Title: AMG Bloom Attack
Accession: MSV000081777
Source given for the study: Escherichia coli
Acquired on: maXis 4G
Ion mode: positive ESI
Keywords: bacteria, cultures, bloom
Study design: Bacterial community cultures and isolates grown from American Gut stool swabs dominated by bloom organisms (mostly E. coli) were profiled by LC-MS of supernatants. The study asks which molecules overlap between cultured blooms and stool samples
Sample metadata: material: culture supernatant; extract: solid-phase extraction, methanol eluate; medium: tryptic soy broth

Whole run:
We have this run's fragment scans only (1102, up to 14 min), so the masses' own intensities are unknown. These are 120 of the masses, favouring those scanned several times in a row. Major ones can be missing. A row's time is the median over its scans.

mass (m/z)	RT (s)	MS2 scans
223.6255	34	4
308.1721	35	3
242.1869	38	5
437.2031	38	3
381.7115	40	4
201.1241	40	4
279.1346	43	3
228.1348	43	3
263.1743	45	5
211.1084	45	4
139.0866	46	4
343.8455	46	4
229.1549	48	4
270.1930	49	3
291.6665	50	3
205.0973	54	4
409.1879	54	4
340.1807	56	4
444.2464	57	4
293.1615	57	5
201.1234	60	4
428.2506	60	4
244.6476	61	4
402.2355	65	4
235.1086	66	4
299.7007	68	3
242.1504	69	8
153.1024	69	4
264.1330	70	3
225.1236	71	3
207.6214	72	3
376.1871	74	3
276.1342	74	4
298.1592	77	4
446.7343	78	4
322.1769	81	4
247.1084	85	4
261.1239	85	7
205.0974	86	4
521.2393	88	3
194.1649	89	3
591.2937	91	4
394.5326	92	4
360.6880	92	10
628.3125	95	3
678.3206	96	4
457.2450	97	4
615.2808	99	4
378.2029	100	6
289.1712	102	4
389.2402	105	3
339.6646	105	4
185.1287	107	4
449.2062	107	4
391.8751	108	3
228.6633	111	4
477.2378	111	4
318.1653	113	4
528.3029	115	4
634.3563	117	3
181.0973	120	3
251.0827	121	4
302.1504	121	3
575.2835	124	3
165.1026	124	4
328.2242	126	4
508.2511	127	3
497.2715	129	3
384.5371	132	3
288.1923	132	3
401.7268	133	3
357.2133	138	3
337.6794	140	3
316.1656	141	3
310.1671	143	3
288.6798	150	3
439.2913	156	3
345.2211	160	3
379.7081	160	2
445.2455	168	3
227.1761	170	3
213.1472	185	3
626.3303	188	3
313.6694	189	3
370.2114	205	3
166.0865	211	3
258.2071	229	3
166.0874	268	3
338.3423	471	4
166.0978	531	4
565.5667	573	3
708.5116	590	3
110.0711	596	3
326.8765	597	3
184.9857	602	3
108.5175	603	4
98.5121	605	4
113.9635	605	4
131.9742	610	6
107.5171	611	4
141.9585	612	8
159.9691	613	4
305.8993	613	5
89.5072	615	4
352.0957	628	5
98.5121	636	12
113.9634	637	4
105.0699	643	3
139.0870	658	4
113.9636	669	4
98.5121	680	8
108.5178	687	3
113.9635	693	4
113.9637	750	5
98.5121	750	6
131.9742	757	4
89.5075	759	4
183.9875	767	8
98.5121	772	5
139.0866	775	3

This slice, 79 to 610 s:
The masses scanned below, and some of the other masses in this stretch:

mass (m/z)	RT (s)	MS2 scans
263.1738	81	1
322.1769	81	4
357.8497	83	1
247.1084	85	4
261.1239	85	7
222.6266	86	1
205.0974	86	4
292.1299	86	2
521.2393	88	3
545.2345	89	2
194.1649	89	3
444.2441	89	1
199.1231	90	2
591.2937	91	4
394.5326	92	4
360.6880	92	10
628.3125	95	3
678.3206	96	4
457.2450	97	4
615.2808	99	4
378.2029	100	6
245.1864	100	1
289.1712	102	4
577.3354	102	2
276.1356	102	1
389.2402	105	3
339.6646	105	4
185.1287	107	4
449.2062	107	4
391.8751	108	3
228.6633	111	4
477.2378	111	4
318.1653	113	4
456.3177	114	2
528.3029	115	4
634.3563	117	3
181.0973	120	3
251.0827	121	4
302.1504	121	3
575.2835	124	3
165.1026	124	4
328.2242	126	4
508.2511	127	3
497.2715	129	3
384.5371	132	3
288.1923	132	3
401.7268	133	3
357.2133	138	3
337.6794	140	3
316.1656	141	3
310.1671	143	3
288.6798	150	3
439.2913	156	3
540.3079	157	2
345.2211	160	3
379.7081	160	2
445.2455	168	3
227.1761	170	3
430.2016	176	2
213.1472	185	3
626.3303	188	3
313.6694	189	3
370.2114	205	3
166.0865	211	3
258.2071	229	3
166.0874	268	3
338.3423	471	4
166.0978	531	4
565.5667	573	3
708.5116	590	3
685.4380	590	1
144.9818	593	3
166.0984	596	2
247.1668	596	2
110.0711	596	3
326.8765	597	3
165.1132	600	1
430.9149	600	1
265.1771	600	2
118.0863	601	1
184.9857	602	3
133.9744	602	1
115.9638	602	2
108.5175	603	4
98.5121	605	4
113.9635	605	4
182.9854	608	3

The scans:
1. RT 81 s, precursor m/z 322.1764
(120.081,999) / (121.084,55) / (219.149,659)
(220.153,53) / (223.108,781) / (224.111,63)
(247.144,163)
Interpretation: Likely Val-Phe-Gly, CC(C)C(N)C(=O)NC(Cc1ccccc1)C(=O)NCC(=O)O or a close isomer (C16H23N3O4, [M+H]+). Estimated probability 0.79. Class: Polypeptides.
Fragment ions:
  m/z 120.081 C8H10N+
  m/z 219.149 C13H19N2O+
  m/z 223.108 C11H15N2O3+
  m/z 247.144 C14H19N2O2+

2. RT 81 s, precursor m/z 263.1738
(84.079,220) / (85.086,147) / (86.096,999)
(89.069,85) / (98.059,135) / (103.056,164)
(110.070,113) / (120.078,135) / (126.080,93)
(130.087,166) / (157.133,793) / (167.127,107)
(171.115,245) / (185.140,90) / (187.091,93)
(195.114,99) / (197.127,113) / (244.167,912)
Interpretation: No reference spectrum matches. Formula: undetermined. Small ions: 89.069 C3H9N2O+, 86.096 C5H12N+, 84.079 C5H10N+. Often a marker: 86.096 (leucine or isoleucine immonium), 84.079 (lysine or pipecolate immonium); isomers are possible.

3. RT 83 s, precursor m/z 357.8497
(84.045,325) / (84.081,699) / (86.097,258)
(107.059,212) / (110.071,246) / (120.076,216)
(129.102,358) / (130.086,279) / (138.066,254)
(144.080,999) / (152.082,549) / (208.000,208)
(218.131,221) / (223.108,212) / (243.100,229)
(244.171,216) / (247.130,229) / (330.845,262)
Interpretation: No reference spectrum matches. Formula: undetermined. Small ions: 86.097 C5H12N+, 84.081 C5H10N+, 84.045 C4H6NO+. Often a marker: 86.097 (leucine or isoleucine immonium), 84.081 (lysine or pipecolate immonium), 84.045 (glutamate or glutamine fragment); isomers are possible.

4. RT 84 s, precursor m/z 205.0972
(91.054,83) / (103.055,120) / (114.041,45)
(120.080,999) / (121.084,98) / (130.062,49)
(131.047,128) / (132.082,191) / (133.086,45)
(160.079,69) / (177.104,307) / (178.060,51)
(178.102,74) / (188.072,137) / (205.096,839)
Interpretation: Tentatively O=C1CNC(=O)C(Cc2ccccc2)N1 or a related isomer (C11H12N2O2, [M+H]+). Estimated probability 0.55. Class: Carboxylic acids and derivatives.
Fragment ions:
  m/z 91.054 C7H7+
  m/z 103.055 C8H7+
  m/z 120.080 C8H10N+
  m/z 132.082 C9H10N+
  m/z 177.104 C10H13N2O+
  m/z 205.096 C11H13N2O2+ precursor

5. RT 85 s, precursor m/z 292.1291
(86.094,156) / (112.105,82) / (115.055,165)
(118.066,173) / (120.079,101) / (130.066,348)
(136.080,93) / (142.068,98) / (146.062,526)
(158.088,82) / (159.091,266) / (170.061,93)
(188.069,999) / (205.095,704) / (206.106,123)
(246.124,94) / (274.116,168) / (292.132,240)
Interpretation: Likely NC(CO)C(=O)NC(Cc1c[nH]c2ccccc12)C(=O)O or a close isomer (C14H17N3O4, [M+H]+). Estimated probability 0.71. Class: Carboxylic acids and derivatives.
Fragment ions:
  m/z 115.055 C9H7+
  m/z 118.066 C8H8N+
  m/z 120.079 C8H10N+
  m/z 130.066 C9H8N+
  m/z 159.091 C10H11N2+
  m/z 170.061 C11H8NO+
  m/z 188.069 C11H10NO2+
  m/z 205.095 C11H13N2O2+
  m/z 246.124 C13H16N3O2+
  m/z 274.116 C14H16N3O3+

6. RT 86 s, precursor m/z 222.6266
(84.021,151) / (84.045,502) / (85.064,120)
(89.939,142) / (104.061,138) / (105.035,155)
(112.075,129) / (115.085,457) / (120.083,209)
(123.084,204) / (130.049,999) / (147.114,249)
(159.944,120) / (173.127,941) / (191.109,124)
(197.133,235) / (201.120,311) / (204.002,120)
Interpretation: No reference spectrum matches. Formula: undetermined.

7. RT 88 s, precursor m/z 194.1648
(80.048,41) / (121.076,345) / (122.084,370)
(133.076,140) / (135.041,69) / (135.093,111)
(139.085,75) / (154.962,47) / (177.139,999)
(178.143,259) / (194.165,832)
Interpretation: Ion C11H20N3+, likely [M+H]+ of C11H19N3; structure open. This scan alone may not settle the call. Estimated probability 0.87.
Fragment ions:
  m/z 80.048 C5H6N+
  m/z 121.076 C7H9N2+
  m/z 135.093 C8H11N2+
  m/z 177.139 C11H17N2+
  m/z 194.165 C11H20N3+ precursor

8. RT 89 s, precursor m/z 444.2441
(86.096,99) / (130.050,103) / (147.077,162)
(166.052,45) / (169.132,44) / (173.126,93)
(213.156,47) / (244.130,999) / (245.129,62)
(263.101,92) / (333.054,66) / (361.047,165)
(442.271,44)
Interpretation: Ion C19H34N5O7+, likely [M+H]+ of C19H33N5O7; structure open. This scan alone may not settle the call. Estimated probability 0.89.
Fragment ions:
  m/z 86.096 C5H12N+
  m/z 130.050 C5H8NO3+
  m/z 147.077 C5H11N2O3+
  m/z 169.132 C9H17N2O+

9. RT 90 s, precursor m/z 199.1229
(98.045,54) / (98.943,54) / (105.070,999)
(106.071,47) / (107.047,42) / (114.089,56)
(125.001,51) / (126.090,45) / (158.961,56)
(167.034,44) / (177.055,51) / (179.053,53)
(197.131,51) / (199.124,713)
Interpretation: The ion is C13H15N2+. This scan alone may not settle the call. Estimated probability 0.98.
Candidates, with the chance of each:
  43% 1-[(3-methylphenyl)methyl]pyridin-1-ium-2-amine, Cc1cccc(C[n+]2ccccc2N)c1 as [M]+
  14% 1-[(3-methylphenyl)methyl]pyridin-4-imine, Cc1cccc(Cn2ccc(=N)cc2)c1 as [M+H]+
  43% none of these
Fragment ions:
  m/z 105.070 C8H9+
  m/z 199.124 C13H15N2+ precursor

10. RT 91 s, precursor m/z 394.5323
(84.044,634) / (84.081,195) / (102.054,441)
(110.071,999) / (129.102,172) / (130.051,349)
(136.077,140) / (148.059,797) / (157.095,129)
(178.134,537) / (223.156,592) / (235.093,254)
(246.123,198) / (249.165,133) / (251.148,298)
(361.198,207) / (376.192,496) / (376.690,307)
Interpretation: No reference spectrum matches. Formula: undetermined. Small ions: 102.054 C4H8NO2+, 84.081 C5H10N+. Often a marker: 84.081 (lysine or pipecolate immonium); isomers are possible.

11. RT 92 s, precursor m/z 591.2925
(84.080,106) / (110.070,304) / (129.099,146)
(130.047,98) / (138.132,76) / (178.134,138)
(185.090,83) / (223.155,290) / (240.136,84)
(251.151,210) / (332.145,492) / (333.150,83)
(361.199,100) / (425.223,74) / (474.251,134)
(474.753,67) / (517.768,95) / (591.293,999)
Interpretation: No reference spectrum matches. Formula: undetermined. Small ions: 84.080 C5H10N+. Often a marker: 84.080 (lysine or pipecolate immonium); isomers are possible.

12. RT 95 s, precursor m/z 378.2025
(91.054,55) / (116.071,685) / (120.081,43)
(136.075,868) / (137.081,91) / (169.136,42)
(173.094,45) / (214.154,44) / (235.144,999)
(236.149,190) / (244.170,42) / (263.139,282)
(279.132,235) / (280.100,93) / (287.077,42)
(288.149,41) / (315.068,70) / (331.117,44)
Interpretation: Ion C19H28N3O5+, likely [M+H]+ of C19H27N3O5; structure open. Estimated probability 0.92. Class: Carboxylic acids and derivatives.
Candidates for C19H27N3O5 [M+H]+, with the chance of each:
  27% Val-Tyr-Pro, CC(C)C(N)C(=O)NC(Cc1ccc(O)cc1)C(=O)N1CCCC1C(=O)O
  20% Tyr-Val-Pro, CC(C)C(NC(=O)C(N)Cc1ccc(O)cc1)C(=O)N1CCCC1C(=O)O
  53% none of these
Fragment ions:
  m/z 91.054 C7H7+
  m/z 116.071 C5H10NO2+
  m/z 120.081 C8H10N+
  m/z 136.075 C8H10NO+
  m/z 214.154 C10H20N3O2+
  m/z 235.144 C13H19N2O2+
  m/z 244.170 C16H22NO+
  m/z 263.139 C14H19N2O3+
  m/z 279.132 C14H19N2O4+
  m/z 288.149 C19H18N3+

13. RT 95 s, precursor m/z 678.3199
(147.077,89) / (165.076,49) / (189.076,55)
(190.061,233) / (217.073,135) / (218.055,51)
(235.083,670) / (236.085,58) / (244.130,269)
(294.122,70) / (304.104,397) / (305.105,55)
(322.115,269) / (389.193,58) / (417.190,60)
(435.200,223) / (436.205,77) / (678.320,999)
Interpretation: Best ion formula, uncertain: C29H44N9O10+. Estimated probability 0.84.
Fragment ions:
  m/z 147.077 C5H11N2O3+
  m/z 190.061 C9H8N3O2+
  m/z 218.055 C10H8N3O3+
  m/z 678.320 C29H44N9O10+ precursor

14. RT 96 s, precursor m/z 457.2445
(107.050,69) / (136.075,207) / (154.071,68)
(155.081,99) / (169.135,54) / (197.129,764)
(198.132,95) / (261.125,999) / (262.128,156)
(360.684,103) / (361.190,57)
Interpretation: Tentatively Mabetailiamide, CC(C)C1NC(=O)C2CCCN2C(=O)C(Cc2ccc(O)cc2)NC(=O)C2CCCN2C1=O or a related isomer (C24H32N4O5, [M+H]+). Estimated probability 0.58. Class: Carboxylic acids and derivatives.
Fragment ions:
  m/z 107.050 C7H7O+
  m/z 136.075 C8H10NO+
  m/z 154.071 C4H12NO5+
  m/z 155.081 C7H11N2O2+
  m/z 197.129 C10H17N2O2+

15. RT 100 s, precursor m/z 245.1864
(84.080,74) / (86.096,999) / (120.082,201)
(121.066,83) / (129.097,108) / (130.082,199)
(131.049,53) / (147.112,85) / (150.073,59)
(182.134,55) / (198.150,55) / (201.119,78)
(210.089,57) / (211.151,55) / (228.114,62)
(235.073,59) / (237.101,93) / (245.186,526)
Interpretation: Ion C12H25N2O3+, likely [M+H]+ of C12H24N2O3; structure open. Estimated probability 0.81. Class: Carboxylic acids and derivatives.
Fragment ions:
  m/z 84.080 C5H10N+
  m/z 86.096 C5H12N+
  m/z 120.082 C8H10N+
  m/z 121.066 C8H9O+
  m/z 131.049 C9H7O+
  m/z 147.112 C6H15N2O2+
  m/z 198.150 C11H20NO2+
  m/z 245.186 C12H25N2O3+ precursor

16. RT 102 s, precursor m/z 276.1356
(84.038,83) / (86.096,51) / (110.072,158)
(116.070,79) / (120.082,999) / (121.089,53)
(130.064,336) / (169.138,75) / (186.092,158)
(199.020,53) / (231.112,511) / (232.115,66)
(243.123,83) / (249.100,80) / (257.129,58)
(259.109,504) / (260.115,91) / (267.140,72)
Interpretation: Tentatively Cyclo(S-Phe-S-Gln), NC(=O)CCC1NC(=O)C(Cc2ccccc2)NC1=O or a related isomer (C14H17N3O3, [M+H]+). Estimated probability 0.69. Class: Carboxylic acids and derivatives.
Fragment ions:
  m/z 86.096 C5H12N+
  m/z 110.072 C5H8N3+
  m/z 116.070 C5H10NO2+
  m/z 120.082 C8H10N+
  m/z 130.064 C9H8N+
  m/z 186.092 C12H12NO+
  m/z 231.112 C13H15N2O2+
  m/z 259.109 C14H15N2O3+

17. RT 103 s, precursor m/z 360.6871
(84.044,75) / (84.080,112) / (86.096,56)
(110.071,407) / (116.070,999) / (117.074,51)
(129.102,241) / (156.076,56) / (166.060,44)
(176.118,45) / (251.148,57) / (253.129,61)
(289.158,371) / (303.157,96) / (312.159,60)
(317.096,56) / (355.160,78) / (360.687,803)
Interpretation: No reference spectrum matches. Formula: undetermined. Small ions: 116.070 C5H10NO2+, 86.096 C5H12N+, 84.080 C5H10N+.

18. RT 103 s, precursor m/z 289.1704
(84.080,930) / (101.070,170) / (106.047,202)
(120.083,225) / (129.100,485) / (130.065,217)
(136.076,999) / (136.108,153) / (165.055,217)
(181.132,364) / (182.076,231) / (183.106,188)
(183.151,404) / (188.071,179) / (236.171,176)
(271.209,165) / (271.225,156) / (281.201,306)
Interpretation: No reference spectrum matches. Formula: undetermined. Small ions: 130.065 C9H8N+, 101.070 C4H9N2O+, 84.080 C5H10N+. Often a marker: 130.065 (indole methylene), 84.080 (lysine or pipecolate immonium); isomers are possible.

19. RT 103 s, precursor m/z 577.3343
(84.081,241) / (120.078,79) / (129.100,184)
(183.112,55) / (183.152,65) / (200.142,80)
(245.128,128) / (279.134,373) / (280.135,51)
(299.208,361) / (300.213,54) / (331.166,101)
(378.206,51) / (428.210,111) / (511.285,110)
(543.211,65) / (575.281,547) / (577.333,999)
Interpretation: Ion C28H45N6O7+, likely [M+H]+ of C28H44N6O7; structure open. This scan alone may not settle the call. Estimated probability 0.75.
Fragment ions:
  m/z 84.081 C5H10N+
  m/z 183.112 C9H15N2O2+
  m/z 200.142 C14H18N+
  m/z 245.128 C14H17N2O2+
  m/z 299.208 C14H27N4O3+
  m/z 331.166 C18H23N2O4+
  m/z 577.333 C28H45N6O7+ precursor

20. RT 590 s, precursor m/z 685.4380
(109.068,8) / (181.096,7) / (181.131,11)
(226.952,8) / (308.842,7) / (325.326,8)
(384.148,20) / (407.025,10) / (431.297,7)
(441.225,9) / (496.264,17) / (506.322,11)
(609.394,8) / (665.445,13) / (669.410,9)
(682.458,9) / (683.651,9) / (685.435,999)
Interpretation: Best ion formula, uncertain: C42H63NaO4P+. This ion alone may not settle the call.

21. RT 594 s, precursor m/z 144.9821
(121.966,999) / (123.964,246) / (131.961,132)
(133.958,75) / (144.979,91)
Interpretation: Likely inorganic or metal-containing ion. Estimated probability 0.80.

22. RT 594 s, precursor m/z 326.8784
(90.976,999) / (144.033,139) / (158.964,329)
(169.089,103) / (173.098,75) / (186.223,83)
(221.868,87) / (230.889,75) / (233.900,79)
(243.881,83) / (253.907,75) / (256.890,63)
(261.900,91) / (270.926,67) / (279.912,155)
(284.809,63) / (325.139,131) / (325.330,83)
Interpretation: Probably not a sample metabolite as such: salt cluster ion, C2H6O6Cl2Na4K+. This scan alone may not settle the call. Estimated probability 0.92.

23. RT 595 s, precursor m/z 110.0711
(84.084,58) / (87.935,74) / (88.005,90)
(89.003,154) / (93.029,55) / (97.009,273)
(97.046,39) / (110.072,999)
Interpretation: Best ion formula, uncertain: C5H8N3+. This scan alone may not settle the call.

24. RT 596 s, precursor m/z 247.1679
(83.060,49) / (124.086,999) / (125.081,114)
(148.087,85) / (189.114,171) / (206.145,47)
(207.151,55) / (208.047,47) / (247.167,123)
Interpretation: Best ion formula, uncertain: C12H19N6+. Estimated probability 0.74.
Fragment ions:
  m/z 83.060 C4H7N2+
  m/z 124.086 C6H10N3+
  m/z 125.081 C5H9N4+
  m/z 148.087 C8H10N3+
  m/z 189.114 C10H13N4+
  m/z 247.167 C12H19N6+ precursor

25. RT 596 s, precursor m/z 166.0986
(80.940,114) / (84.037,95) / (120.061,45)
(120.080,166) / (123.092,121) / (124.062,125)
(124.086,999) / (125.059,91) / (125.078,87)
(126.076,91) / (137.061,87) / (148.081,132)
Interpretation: Ion C8H12N3O+, likely [M+H]+ of C8H11N3O; structure open. This scan alone may not settle the call. Estimated probability 0.81.
Candidates for C8H11N3O [M+H]+, with the chance of each:
  7% N-(2,5-dimethylpyrimidin-4-yl)acetamide, CC(=O)Nc1nc(C)ncc1C (in silico)
  3% CC(=O)Nc1cnc(C)nc1C (in silico)
  3% CC(=O)Nc1nc(C)cnc1C (in silico)
  87% none of these
Fragment ions:
  m/z 123.092 C7H11N2+
  m/z 124.086 C6H10N3+

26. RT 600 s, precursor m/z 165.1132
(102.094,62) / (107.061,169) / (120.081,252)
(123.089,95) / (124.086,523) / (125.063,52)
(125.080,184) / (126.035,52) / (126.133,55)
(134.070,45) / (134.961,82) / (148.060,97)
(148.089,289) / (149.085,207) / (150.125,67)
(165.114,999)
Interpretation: The ion is C8H13N4+. This scan alone may not settle the call.

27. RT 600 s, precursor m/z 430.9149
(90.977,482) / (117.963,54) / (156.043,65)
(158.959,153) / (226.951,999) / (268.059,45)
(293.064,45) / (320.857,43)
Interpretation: Likely salt cluster ion. Estimated probability 0.80.

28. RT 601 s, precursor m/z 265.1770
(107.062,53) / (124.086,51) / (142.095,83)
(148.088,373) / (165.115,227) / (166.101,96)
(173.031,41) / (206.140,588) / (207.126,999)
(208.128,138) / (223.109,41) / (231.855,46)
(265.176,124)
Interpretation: Best ion formula, uncertain: C12H21N6O+. This ion alone may not settle the call. Estimated probability 0.55.
Fragment ions:
  m/z 124.086 C6H10N3+
  m/z 206.140 C10H16N5+
  m/z 207.126 C10H15N4O+
  m/z 265.176 C12H21N6O+ precursor

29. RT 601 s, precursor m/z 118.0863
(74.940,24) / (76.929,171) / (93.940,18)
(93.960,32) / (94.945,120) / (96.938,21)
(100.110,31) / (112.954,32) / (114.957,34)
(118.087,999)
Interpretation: The ion is C5H12NO2+. This scan alone may not settle the call.

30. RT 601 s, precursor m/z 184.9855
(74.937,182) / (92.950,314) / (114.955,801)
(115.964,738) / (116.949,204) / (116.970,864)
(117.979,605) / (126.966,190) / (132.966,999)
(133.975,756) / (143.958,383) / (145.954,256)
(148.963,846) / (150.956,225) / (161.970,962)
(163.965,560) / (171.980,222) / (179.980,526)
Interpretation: Likely inorganic or metal-containing ion. Estimated probability 0.80.

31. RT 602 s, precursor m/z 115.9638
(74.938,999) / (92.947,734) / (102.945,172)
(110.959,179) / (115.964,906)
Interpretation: Likely inorganic or metal-containing ion. Estimated probability 0.80.

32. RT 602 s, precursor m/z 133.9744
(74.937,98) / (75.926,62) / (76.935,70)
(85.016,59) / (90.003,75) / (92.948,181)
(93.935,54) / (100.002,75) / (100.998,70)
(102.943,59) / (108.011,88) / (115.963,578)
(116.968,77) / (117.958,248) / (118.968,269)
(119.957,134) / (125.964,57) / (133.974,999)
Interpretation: Best ion formula, uncertain: C3H4NOS2+. This scan alone may not settle the call.

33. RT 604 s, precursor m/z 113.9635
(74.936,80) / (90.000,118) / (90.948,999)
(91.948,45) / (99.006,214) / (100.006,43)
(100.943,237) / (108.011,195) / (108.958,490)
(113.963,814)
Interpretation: Likely inorganic or metal-containing ion. Estimated probability 0.80.

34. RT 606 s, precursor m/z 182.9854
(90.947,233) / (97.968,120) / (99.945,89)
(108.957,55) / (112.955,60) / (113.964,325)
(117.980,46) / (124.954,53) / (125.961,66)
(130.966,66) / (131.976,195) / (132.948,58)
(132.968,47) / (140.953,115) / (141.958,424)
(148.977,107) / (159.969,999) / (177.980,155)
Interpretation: Likely inorganic or metal-containing ion. Estimated probability 0.80.

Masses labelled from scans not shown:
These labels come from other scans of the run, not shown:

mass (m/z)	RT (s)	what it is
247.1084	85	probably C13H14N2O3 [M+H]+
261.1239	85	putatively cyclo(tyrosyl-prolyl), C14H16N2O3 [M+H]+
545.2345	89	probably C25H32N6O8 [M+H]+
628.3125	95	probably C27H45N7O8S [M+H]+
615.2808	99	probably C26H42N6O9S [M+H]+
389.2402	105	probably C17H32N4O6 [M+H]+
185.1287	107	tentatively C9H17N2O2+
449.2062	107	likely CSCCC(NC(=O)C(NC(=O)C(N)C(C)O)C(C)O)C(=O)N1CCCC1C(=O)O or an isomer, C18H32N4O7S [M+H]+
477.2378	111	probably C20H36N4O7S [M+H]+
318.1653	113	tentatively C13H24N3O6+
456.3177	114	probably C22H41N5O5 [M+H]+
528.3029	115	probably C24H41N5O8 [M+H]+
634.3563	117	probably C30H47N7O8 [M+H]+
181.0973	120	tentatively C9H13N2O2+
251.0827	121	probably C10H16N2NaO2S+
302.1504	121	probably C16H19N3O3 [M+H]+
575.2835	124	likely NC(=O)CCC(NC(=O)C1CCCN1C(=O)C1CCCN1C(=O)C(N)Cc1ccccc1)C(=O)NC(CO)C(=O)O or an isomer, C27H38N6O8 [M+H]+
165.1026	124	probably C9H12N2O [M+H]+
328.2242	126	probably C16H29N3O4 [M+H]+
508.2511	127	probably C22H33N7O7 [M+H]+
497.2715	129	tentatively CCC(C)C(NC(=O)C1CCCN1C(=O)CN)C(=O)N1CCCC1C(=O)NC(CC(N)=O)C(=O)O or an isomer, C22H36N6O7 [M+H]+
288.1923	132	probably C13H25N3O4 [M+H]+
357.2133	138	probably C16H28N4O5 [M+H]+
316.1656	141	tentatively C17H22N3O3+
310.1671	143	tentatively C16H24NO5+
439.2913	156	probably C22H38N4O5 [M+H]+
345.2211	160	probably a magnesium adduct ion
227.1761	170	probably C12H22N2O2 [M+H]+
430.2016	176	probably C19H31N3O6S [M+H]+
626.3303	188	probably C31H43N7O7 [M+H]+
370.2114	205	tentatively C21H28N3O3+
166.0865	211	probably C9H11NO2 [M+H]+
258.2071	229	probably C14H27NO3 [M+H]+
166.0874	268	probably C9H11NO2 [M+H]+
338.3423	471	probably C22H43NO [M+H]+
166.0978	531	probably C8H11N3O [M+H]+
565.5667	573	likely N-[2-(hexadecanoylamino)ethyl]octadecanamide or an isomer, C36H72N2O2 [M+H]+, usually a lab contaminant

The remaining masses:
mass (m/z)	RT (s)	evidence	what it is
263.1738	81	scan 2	not assigned
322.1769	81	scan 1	likely Val-Phe-Gly or an isomer, C16H23N3O4 [M+H]+
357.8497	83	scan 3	not assigned
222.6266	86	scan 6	not assigned
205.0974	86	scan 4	tentatively O=C1CNC(=O)C(Cc2ccccc2)N1 or an isomer, C11H12N2O2 [M+H]+
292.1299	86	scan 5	likely NC(CO)C(=O)NC(Cc1c[nH]c2ccccc12)C(=O)O or an isomer, C14H17N3O4 [M+H]+
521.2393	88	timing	probably [2M+H]+ of the molecule that gives 261.1239 (putatively cyclo(tyrosyl-prolyl))
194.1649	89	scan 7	probably C11H19N3 [M+H]+
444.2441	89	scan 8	probably C19H33N5O7 [M+H]+
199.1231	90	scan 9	probably C13H15N2+
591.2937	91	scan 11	not assigned
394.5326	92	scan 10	not assigned
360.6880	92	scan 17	not assigned
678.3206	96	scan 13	tentatively C29H44N9O10+
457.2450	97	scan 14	tentatively Mabetailiamide or an isomer, C24H32N4O5 [M+H]+
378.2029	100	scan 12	probably C19H27N3O5 [M+H]+
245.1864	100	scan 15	probably C12H24N2O3 [M+H]+
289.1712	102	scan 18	not assigned
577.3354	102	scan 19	probably C28H44N6O7 [M+H]+
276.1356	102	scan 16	tentatively Cyclo(S-Phe-S-Gln) or an isomer, C14H17N3O3 [M+H]+
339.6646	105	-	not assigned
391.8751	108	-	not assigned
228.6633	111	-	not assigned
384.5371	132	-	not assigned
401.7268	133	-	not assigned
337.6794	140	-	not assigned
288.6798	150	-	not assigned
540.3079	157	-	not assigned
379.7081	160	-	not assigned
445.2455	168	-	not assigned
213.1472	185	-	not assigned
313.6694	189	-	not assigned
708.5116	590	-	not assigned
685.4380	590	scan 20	tentatively C42H63NaO4P+
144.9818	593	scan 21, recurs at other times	probably an inorganic or metal-containing ion (perhaps background, or a peak's tail)
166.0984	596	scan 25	probably C8H11N3O [M+H]+
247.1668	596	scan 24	tentatively C12H19N6+
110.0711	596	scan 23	tentatively C5H8N3+
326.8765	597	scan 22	probably a salt cluster ion
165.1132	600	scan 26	probably C8H13N4+
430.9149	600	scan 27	probably a salt cluster ion
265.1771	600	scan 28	tentatively C12H21N6O+
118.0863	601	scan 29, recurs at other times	probably C5H12NO2+ (perhaps background, or a peak's tail)
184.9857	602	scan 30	probably an inorganic or metal-containing ion
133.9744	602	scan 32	tentatively C3H4NOS2+
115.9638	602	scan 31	probably an inorganic or metal-containing ion
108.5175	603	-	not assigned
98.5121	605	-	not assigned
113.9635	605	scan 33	probably an inorganic or metal-containing ion
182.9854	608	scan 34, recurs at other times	probably an inorganic or metal-containing ion (perhaps background, or a peak's tail)

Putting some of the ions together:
- At 85 s, 2 masses probably come from one molecule, putatively cyclo(tyrosyl-prolyl) (C14H16N2O3): 261.1239 [M+H]+ and 521.2393 [2M+H]+.